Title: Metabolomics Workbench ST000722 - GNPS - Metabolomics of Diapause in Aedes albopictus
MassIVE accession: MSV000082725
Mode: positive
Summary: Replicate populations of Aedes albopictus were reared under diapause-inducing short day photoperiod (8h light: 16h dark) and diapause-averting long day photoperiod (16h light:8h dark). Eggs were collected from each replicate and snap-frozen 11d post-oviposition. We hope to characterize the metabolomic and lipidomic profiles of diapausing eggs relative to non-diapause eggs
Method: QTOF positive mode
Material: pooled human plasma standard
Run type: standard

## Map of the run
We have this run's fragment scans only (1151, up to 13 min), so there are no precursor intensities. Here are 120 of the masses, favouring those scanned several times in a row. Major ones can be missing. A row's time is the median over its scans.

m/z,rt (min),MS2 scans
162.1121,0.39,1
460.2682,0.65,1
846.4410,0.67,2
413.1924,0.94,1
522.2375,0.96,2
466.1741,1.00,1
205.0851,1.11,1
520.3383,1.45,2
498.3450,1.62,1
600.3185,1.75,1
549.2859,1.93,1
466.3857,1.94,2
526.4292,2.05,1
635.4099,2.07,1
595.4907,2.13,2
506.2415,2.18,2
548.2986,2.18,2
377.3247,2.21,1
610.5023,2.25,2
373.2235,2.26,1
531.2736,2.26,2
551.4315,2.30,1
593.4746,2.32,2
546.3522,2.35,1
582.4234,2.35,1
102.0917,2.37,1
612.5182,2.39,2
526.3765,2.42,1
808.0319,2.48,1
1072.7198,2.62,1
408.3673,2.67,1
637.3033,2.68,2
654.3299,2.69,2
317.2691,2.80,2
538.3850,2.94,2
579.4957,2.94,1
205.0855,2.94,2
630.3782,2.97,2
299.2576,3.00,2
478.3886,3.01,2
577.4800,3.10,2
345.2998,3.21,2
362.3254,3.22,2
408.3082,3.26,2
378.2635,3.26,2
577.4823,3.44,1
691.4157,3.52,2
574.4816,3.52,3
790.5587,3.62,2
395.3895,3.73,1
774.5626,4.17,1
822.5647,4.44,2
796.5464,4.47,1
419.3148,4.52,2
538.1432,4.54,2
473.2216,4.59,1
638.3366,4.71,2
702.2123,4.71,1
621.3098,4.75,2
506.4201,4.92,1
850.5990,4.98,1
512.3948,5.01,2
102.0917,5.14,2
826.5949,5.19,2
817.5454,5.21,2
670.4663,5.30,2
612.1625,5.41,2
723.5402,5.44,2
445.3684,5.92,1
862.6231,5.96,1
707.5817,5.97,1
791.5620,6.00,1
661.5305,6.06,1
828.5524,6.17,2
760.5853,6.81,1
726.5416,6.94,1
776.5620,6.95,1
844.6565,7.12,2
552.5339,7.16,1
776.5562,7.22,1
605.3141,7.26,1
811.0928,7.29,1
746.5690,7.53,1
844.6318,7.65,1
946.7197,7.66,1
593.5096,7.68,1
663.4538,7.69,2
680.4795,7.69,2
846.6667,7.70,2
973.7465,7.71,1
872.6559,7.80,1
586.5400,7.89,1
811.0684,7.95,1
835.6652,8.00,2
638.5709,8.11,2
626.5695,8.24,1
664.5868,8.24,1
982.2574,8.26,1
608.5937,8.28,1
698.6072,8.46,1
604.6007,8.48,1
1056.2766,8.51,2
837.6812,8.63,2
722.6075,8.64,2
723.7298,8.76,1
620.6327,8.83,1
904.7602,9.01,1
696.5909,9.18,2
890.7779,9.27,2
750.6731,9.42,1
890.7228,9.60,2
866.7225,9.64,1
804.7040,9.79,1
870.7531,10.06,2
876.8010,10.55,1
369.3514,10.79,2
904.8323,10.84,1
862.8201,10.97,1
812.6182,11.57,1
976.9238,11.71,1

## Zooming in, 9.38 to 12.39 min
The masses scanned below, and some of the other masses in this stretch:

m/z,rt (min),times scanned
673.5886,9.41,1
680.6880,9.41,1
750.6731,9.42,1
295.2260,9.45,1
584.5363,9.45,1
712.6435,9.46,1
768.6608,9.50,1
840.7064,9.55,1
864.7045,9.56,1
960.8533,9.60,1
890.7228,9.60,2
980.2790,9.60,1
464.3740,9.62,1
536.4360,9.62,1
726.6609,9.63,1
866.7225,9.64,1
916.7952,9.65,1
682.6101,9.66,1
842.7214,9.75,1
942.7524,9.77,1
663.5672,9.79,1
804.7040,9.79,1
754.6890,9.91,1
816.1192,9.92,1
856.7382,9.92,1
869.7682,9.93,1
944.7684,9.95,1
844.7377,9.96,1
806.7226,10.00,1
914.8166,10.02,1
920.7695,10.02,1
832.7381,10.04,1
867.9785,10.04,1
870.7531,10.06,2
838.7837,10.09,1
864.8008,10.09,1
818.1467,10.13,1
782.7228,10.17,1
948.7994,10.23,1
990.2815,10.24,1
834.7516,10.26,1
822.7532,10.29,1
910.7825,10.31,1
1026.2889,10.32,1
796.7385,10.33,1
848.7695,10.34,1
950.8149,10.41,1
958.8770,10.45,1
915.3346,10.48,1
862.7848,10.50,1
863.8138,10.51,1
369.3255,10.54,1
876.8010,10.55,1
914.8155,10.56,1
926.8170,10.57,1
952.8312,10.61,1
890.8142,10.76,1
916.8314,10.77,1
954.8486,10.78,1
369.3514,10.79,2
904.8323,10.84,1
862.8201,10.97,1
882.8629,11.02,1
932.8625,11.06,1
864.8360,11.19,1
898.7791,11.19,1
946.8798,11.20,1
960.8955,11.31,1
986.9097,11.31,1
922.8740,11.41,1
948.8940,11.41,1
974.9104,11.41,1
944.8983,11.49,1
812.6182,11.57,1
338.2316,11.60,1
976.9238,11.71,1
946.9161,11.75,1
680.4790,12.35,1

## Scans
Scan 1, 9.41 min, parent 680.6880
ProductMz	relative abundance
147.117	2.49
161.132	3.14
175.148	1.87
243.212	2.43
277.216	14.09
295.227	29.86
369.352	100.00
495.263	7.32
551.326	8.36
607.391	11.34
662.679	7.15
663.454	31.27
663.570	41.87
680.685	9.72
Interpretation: Ion formula C44H90NO3+; adduct and structure open.

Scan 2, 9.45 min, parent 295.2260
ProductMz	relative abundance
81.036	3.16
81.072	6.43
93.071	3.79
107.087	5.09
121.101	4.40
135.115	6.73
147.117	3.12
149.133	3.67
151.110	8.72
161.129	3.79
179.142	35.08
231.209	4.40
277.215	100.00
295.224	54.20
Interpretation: Mass differences fit H2O to 277.215. Formula candidates: C18H31O3+ 0.96. Top candidate: [M+H]+ of C18H30O3. Assuming C18H31O3+: peaks explained: 277.215 C18H29O2+, 179.142 C12H19O+, 121.101 C9H13+. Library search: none.

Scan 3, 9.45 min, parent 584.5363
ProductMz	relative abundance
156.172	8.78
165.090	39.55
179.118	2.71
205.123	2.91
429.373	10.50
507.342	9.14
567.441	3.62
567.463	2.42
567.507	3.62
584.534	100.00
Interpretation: Formula candidates: C34H70N3O4+ 0.41. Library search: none.

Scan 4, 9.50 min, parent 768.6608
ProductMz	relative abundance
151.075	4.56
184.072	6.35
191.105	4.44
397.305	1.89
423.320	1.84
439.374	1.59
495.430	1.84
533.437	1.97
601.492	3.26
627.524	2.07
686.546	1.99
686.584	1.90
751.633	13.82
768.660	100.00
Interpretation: No formula scored well. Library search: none.

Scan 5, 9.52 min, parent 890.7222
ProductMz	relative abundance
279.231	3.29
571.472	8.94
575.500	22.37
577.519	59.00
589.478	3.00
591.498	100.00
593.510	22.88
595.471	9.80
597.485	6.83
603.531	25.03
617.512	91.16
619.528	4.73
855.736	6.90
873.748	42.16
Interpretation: Tentative composition C57H96NO6+.
Fragment ions: 619.528: C39H71O5+ | 617.512: C39H69O5+ | 597.485: C39H65O4+ | 595.471: C39H63O4+ | 591.498: C37H67O5+ | 577.519: C37H69O4+ | 571.472: C37H63O4+

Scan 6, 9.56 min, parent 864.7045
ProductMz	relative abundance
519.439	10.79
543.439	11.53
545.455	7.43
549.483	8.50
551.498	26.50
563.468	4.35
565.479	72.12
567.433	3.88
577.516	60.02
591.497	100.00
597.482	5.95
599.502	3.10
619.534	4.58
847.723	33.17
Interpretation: Tentative composition C55H94NO6+.
Fragment ions: 591.497: C37H67O5+ | 577.516: C37H69O4+ | 563.468: C35H63O5+ | 545.455: C35H61O4+ | 543.439: C35H59O4+ | 519.439: C33H59O4+

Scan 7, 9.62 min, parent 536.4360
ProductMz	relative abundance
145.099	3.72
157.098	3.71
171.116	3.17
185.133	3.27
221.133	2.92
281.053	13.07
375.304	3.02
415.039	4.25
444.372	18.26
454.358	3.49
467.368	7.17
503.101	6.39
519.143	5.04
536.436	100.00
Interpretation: Low-mass fragments fit 171.116 C13H15+. No formula scored well. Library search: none.

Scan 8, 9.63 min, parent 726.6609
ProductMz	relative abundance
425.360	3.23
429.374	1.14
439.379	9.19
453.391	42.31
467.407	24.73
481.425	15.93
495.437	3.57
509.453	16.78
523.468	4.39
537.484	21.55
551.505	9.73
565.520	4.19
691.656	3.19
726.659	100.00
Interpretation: Lipid: TG 41:0 (C44H84O6, [M+NH4]+).
Fragment ions: 726.659: precursor | 565.520: C36H69O4+ | 551.505: C35H67O4+ | 481.425: C30H57O4+ | 439.379: C27H51O4+

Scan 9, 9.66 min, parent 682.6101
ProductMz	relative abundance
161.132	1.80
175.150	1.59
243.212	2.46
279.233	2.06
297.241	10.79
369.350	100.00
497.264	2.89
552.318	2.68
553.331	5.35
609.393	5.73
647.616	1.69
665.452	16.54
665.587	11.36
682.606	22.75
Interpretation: Lipid CE 18:2;O (C45H76O3, [M+NH4]+); chains and positions are not fixed.
Fragment ions: 682.606: precursor | 665.587: C45H77O3+ (loss of NH3) | 369.350: C27H45+ | 297.241: C18H33O3+

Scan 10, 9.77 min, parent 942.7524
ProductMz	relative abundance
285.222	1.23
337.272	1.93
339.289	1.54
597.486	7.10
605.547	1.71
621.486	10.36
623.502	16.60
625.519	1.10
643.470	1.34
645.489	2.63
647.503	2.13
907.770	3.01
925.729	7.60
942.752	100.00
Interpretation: [M+NH4]+ of TG 58:11, C61H96O6 (rule-based lipid annotation).
Fragment ions: 942.752: precursor | 925.729: C61H97O6+ (loss of NH3) | 647.503: C43H67O4+ | 645.489: C43H65O4+ | 643.470: C43H63O4+ | 625.519: C41H69O4+ | 623.502: C41H67O4+ | 621.486: C41H65O4+ | 597.486: C39H65O4+ | 339.289: C21H39O3+ | 337.272: C21H37O3+ | 285.222: C20H29O+

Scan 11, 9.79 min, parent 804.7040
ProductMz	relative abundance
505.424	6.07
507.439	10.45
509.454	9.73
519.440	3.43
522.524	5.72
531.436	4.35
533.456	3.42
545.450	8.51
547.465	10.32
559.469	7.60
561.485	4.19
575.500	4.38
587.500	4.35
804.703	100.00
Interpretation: Level 4: C50H94NO6+.
Fragment ions: 804.703: precursor | 561.485: C36H65O4+ | 533.456: C34H61O4+ | 522.524: C34H68NO2+ | 519.440: C33H59O4+ | 507.439: C32H59O4+ | 505.424: C32H57O4+

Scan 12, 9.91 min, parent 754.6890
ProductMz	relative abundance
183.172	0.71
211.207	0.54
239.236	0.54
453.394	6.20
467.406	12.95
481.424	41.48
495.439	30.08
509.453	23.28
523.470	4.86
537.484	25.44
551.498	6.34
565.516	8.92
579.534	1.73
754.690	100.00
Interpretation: Lipid: TG 43:0 (C46H88O6, [M+NH4]+).
Fragment ions: 754.690: precursor | 579.534: C37H71O4+ | 565.516: C36H69O4+ | 523.470: C33H63O4+ | 495.439: C31H59O4+ | 481.424: C30H57O4+ | 453.394: C28H53O4+

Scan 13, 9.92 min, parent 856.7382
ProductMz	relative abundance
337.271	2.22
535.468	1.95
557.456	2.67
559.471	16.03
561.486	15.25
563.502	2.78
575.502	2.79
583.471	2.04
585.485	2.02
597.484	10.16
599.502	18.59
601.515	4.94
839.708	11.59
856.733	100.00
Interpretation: [M+NH4]+ of TG 51:5, C54H94O6 (rule-based lipid annotation).
Fragment ions: 856.733: precursor | 599.502: C39H67O4+ | 585.485: C38H65O4+ | 583.471: C38H63O4+ | 575.502: C37H67O4+ | 563.502: C36H67O4+ | 561.486: C36H65O4+ | 559.471: C36H63O4+ | 557.456: C36H61O4+

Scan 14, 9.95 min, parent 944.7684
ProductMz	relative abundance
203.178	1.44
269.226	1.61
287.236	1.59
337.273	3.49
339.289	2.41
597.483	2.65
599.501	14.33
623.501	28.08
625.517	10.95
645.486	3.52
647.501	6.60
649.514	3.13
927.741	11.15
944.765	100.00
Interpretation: triacylglycerol; TG 58:10; C61H98O6; [M+NH4]+.
Fragment ions: 944.765: precursor | 927.741: C61H99O6+ (loss of NH3) | 647.501: C43H67O4+ | 645.486: C43H65O4+ | 625.517: C41H69O4+ | 623.501: C41H67O4+ | 599.501: C39H67O4+ | 339.289: C21H39O3+ | 337.273: C21H37O3+ | 269.226: C20H29+ | 203.178: C15H23+

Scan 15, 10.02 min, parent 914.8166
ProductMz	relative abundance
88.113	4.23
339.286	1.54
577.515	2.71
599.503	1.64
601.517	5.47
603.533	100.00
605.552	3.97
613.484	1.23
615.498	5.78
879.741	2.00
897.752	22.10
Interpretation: Ion C58H108NO6+, likely [M+NH4]+ of C58H104O6; structure open. Likely class: Glycerolipids.
Fragment ions: 615.498: C39H67O5+ | 603.533: C39H71O4+ | 601.517: C39H69O4+

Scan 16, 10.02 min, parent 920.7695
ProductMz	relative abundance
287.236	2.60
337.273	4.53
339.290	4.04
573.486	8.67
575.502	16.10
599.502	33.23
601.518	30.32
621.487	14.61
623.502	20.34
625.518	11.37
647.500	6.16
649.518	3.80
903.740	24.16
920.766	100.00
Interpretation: Level 3: TG 56:8 | C59H98O6 | [M+NH4]+.
Fragment ions: 920.766: precursor | 903.740: C59H99O6+ (loss of NH3) | 649.518: C43H69O4+ | 647.500: C43H67O4+ | 625.518: C41H69O4+ | 623.502: C41H67O4+ | 621.487: C41H65O4+ | 601.518: C39H69O4+ | 599.502: C39H67O4+ | 575.502: C37H67O4+ | 573.486: C37H65O4+ | 339.290: C21H39O3+ | 337.273: C21H37O3+ | 287.236: C20H31O+

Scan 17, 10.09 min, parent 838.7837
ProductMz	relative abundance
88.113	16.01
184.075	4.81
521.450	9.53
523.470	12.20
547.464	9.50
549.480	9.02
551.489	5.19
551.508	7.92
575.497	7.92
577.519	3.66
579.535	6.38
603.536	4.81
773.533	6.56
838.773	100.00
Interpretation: The ion is best explained as C52H104NO6+.
Fragment ions: 579.535: C37H71O4+ | 523.470: C33H63O4+

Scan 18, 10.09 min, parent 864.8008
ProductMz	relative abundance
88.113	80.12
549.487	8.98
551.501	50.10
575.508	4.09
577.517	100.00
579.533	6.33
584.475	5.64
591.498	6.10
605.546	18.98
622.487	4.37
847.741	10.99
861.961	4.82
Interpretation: Ion formula C54H106NO6+; adduct and structure open. Likely class: Glycerolipids.
Fragment ions: 579.533: C37H71O4+ | 577.517: C37H69O4+ | 551.501: C35H67O4+ | 549.487: C35H65O4+

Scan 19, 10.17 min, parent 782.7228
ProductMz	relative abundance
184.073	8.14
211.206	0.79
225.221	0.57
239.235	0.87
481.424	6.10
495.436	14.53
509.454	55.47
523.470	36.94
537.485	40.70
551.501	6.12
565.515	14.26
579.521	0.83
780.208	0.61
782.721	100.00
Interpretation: triacylglycerol; TG 45:0; C48H92O6; [M+NH4]+.
Fragment ions: 782.721: precursor | 551.501: C35H67O4+ | 537.485: C34H65O4+ | 523.470: C33H63O4+ | 509.454: C32H61O4+ | 481.424: C30H57O4+

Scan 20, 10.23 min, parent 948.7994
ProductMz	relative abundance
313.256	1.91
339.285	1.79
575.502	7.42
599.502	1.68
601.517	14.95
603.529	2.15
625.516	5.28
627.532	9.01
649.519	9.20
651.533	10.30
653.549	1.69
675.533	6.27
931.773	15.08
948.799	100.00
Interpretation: [M+NH4]+ of TG 58:8, C61H102O6 (rule-based lipid annotation).
Fragment ions: 948.799: precursor | 931.773: C61H103O6+ (loss of NH3) | 675.533: C45H71O4+ | 653.549: C43H73O4+ | 651.533: C43H71O4+ | 649.519: C43H69O4+ | 627.532: C41H71O4+ | 625.516: C41H69O4+ | 601.517: C39H69O4+ | 599.502: C39H67O4+ | 575.502: C37H67O4+

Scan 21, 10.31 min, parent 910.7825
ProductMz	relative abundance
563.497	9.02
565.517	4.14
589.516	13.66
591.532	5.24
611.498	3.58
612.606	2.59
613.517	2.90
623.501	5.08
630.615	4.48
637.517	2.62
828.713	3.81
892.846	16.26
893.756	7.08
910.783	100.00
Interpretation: [M+NH4]+ of TG 55:6, C58H100O6 (rule-based lipid annotation).
Fragment ions: 910.783: precursor | 893.756: C58H101O6+ (loss of NH3) | 637.517: C42H69O4+ | 623.501: C41H67O4+ | 613.517: C40H69O4+ | 591.532: C38H71O4+ | 565.517: C36H69O4+

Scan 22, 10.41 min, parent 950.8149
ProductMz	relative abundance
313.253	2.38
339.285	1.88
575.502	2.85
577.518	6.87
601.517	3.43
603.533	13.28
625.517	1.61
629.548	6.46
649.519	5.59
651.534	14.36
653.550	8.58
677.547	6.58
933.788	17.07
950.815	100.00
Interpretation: Level 3: TG 58:7 | C61H104O6 | [M+NH4]+.
Fragment ions: 950.815: precursor | 933.788: C61H105O6+ (loss of NH3) | 677.547: C45H73O4+ | 653.550: C43H73O4+ | 651.534: C43H71O4+ | 649.519: C43H69O4+ | 629.548: C41H73O4+ | 625.517: C41H69O4+ | 603.533: C39H71O4+ | 601.517: C39H69O4+ | 577.518: C37H69O4+ | 575.502: C37H67O4+ | 313.253: C22H33O+

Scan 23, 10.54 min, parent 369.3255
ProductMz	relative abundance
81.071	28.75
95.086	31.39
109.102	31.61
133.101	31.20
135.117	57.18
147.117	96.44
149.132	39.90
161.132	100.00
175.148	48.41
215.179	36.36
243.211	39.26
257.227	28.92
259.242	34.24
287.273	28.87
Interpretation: Low-mass fragments fit 161.132 C12H17+, 149.132 C11H17+, 147.117 C11H15+, 135.117 C10H15+, 133.101 C10H13+, 109.102 C8H13+. No formula scored well. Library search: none.

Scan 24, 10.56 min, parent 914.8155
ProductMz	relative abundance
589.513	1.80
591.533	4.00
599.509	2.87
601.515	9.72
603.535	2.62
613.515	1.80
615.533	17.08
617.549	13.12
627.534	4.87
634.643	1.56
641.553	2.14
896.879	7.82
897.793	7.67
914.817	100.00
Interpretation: [M+NH4]+ of TG 55:4, C58H104O6 (rule-based lipid annotation).
Fragment ions: 914.817: precursor | 897.793: C58H105O6+ (loss of NH3) | 641.553: C42H73O4+ | 627.534: C41H71O4+ | 617.549: C40H73O4+ | 615.533: C40H71O4+ | 603.535: C39H71O4+ | 591.533: C38H71O4+

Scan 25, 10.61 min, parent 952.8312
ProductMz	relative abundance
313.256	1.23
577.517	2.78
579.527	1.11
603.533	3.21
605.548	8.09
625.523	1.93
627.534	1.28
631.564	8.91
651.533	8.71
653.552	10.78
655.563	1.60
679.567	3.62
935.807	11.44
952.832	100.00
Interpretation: Lipid: TG 58:6 (C61H106O6, [M+NH4]+).
Fragment ions: 952.832: precursor | 935.807: C61H107O6+ (loss of NH3) | 679.567: C45H75O4+ | 653.552: C43H73O4+ | 651.533: C43H71O4+ | 631.564: C41H75O4+ | 627.534: C41H71O4+ | 605.548: C39H73O4+ | 603.533: C39H71O4+ | 577.517: C37H69O4+

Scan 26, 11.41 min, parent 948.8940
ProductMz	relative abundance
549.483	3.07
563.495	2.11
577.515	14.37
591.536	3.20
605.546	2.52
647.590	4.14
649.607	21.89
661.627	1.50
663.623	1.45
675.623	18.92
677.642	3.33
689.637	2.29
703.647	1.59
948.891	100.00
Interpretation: Ion formula C60H118NO6+; adduct and structure open. This scan alone may not settle the call.

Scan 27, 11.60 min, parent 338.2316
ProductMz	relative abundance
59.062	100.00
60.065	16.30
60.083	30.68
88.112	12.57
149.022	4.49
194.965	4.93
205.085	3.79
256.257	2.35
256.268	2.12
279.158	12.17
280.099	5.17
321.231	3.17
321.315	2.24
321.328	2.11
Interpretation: Mass differences fit C3H9N to 279.158. Low-mass fragments fit 88.112 C5H14N+. No formula scored well. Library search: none.

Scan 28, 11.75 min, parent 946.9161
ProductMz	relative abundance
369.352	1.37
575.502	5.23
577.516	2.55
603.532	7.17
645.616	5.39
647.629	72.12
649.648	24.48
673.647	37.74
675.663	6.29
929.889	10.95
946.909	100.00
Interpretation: Mass differences fit NH3 to 929.889. No formula scored well. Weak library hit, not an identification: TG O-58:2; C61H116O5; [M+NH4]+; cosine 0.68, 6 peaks.

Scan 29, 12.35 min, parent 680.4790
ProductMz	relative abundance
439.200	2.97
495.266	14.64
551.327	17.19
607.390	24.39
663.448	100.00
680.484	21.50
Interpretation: Tentative composition C42H67NO4P+.

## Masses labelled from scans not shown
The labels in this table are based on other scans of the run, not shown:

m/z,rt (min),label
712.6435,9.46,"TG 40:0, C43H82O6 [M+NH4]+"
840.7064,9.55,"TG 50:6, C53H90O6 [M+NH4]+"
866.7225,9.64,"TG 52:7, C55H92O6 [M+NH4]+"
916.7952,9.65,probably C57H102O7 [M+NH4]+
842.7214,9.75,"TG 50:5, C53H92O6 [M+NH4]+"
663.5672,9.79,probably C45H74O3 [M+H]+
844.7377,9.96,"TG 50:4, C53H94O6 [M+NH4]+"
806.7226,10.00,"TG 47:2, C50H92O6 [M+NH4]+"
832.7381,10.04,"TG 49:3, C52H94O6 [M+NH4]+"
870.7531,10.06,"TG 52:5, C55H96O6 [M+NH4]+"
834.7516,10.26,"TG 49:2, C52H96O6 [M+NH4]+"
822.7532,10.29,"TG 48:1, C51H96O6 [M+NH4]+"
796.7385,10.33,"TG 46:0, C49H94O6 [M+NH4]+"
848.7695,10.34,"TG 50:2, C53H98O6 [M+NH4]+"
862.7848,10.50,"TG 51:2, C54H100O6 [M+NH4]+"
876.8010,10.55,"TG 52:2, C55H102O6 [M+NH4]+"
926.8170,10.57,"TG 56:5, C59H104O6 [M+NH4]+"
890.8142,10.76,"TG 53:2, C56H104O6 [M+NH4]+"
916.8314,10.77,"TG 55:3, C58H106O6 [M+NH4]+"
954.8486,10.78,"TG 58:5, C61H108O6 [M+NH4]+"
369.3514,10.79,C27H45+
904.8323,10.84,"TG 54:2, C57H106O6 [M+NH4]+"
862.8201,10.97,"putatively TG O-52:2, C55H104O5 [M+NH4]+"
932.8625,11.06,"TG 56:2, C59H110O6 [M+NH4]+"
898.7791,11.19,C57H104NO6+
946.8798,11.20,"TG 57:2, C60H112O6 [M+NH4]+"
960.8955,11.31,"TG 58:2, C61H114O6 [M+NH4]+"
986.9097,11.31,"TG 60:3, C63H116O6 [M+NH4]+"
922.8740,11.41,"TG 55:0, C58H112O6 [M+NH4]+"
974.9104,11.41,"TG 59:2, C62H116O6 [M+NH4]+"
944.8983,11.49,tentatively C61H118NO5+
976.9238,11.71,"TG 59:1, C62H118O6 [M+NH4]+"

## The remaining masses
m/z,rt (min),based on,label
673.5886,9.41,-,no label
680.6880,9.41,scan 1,probably C44H90NO3+
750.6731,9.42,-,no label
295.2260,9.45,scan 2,no label
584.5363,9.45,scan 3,no label
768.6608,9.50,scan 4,no label
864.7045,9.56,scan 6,tentatively C55H94NO6+
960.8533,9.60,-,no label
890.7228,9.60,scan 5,tentatively C57H96NO6+
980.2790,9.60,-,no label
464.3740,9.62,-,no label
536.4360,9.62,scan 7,no label
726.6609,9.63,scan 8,"TG 41:0, C44H84O6 [M+NH4]+"
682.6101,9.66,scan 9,"CE 18:2;O, C45H76O3 [M+NH4]+"
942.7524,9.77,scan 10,"TG 58:11, C61H96O6 [M+NH4]+"
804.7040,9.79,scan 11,C50H94NO6+
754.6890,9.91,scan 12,"TG 43:0, C46H88O6 [M+NH4]+"
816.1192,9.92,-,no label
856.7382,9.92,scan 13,"TG 51:5, C54H94O6 [M+NH4]+"
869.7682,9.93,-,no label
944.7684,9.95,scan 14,"TG 58:10, C61H98O6 [M+NH4]+"
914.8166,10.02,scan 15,probably C58H104O6 [M+NH4]+
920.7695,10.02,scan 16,"TG 56:8, C59H98O6 [M+NH4]+"
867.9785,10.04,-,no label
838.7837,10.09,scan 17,C52H104NO6+
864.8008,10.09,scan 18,C54H106NO6+
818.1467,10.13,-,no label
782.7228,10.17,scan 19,"TG 45:0, C48H92O6 [M+NH4]+"
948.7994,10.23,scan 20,"TG 58:8, C61H102O6 [M+NH4]+"
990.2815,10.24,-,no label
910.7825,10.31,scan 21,"TG 55:6, C58H100O6 [M+NH4]+"
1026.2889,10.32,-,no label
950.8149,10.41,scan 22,"TG 58:7, C61H104O6 [M+NH4]+"
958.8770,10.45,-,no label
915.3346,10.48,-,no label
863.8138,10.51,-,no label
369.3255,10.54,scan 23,no label
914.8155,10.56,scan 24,"TG 55:4, C58H104O6 [M+NH4]+"
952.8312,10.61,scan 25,"TG 58:6, C61H106O6 [M+NH4]+"
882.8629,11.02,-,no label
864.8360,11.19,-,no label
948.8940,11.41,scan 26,probably C60H118NO6+
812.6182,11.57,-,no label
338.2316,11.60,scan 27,no label
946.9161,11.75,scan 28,no label
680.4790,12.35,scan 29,tentatively C42H67NO4P+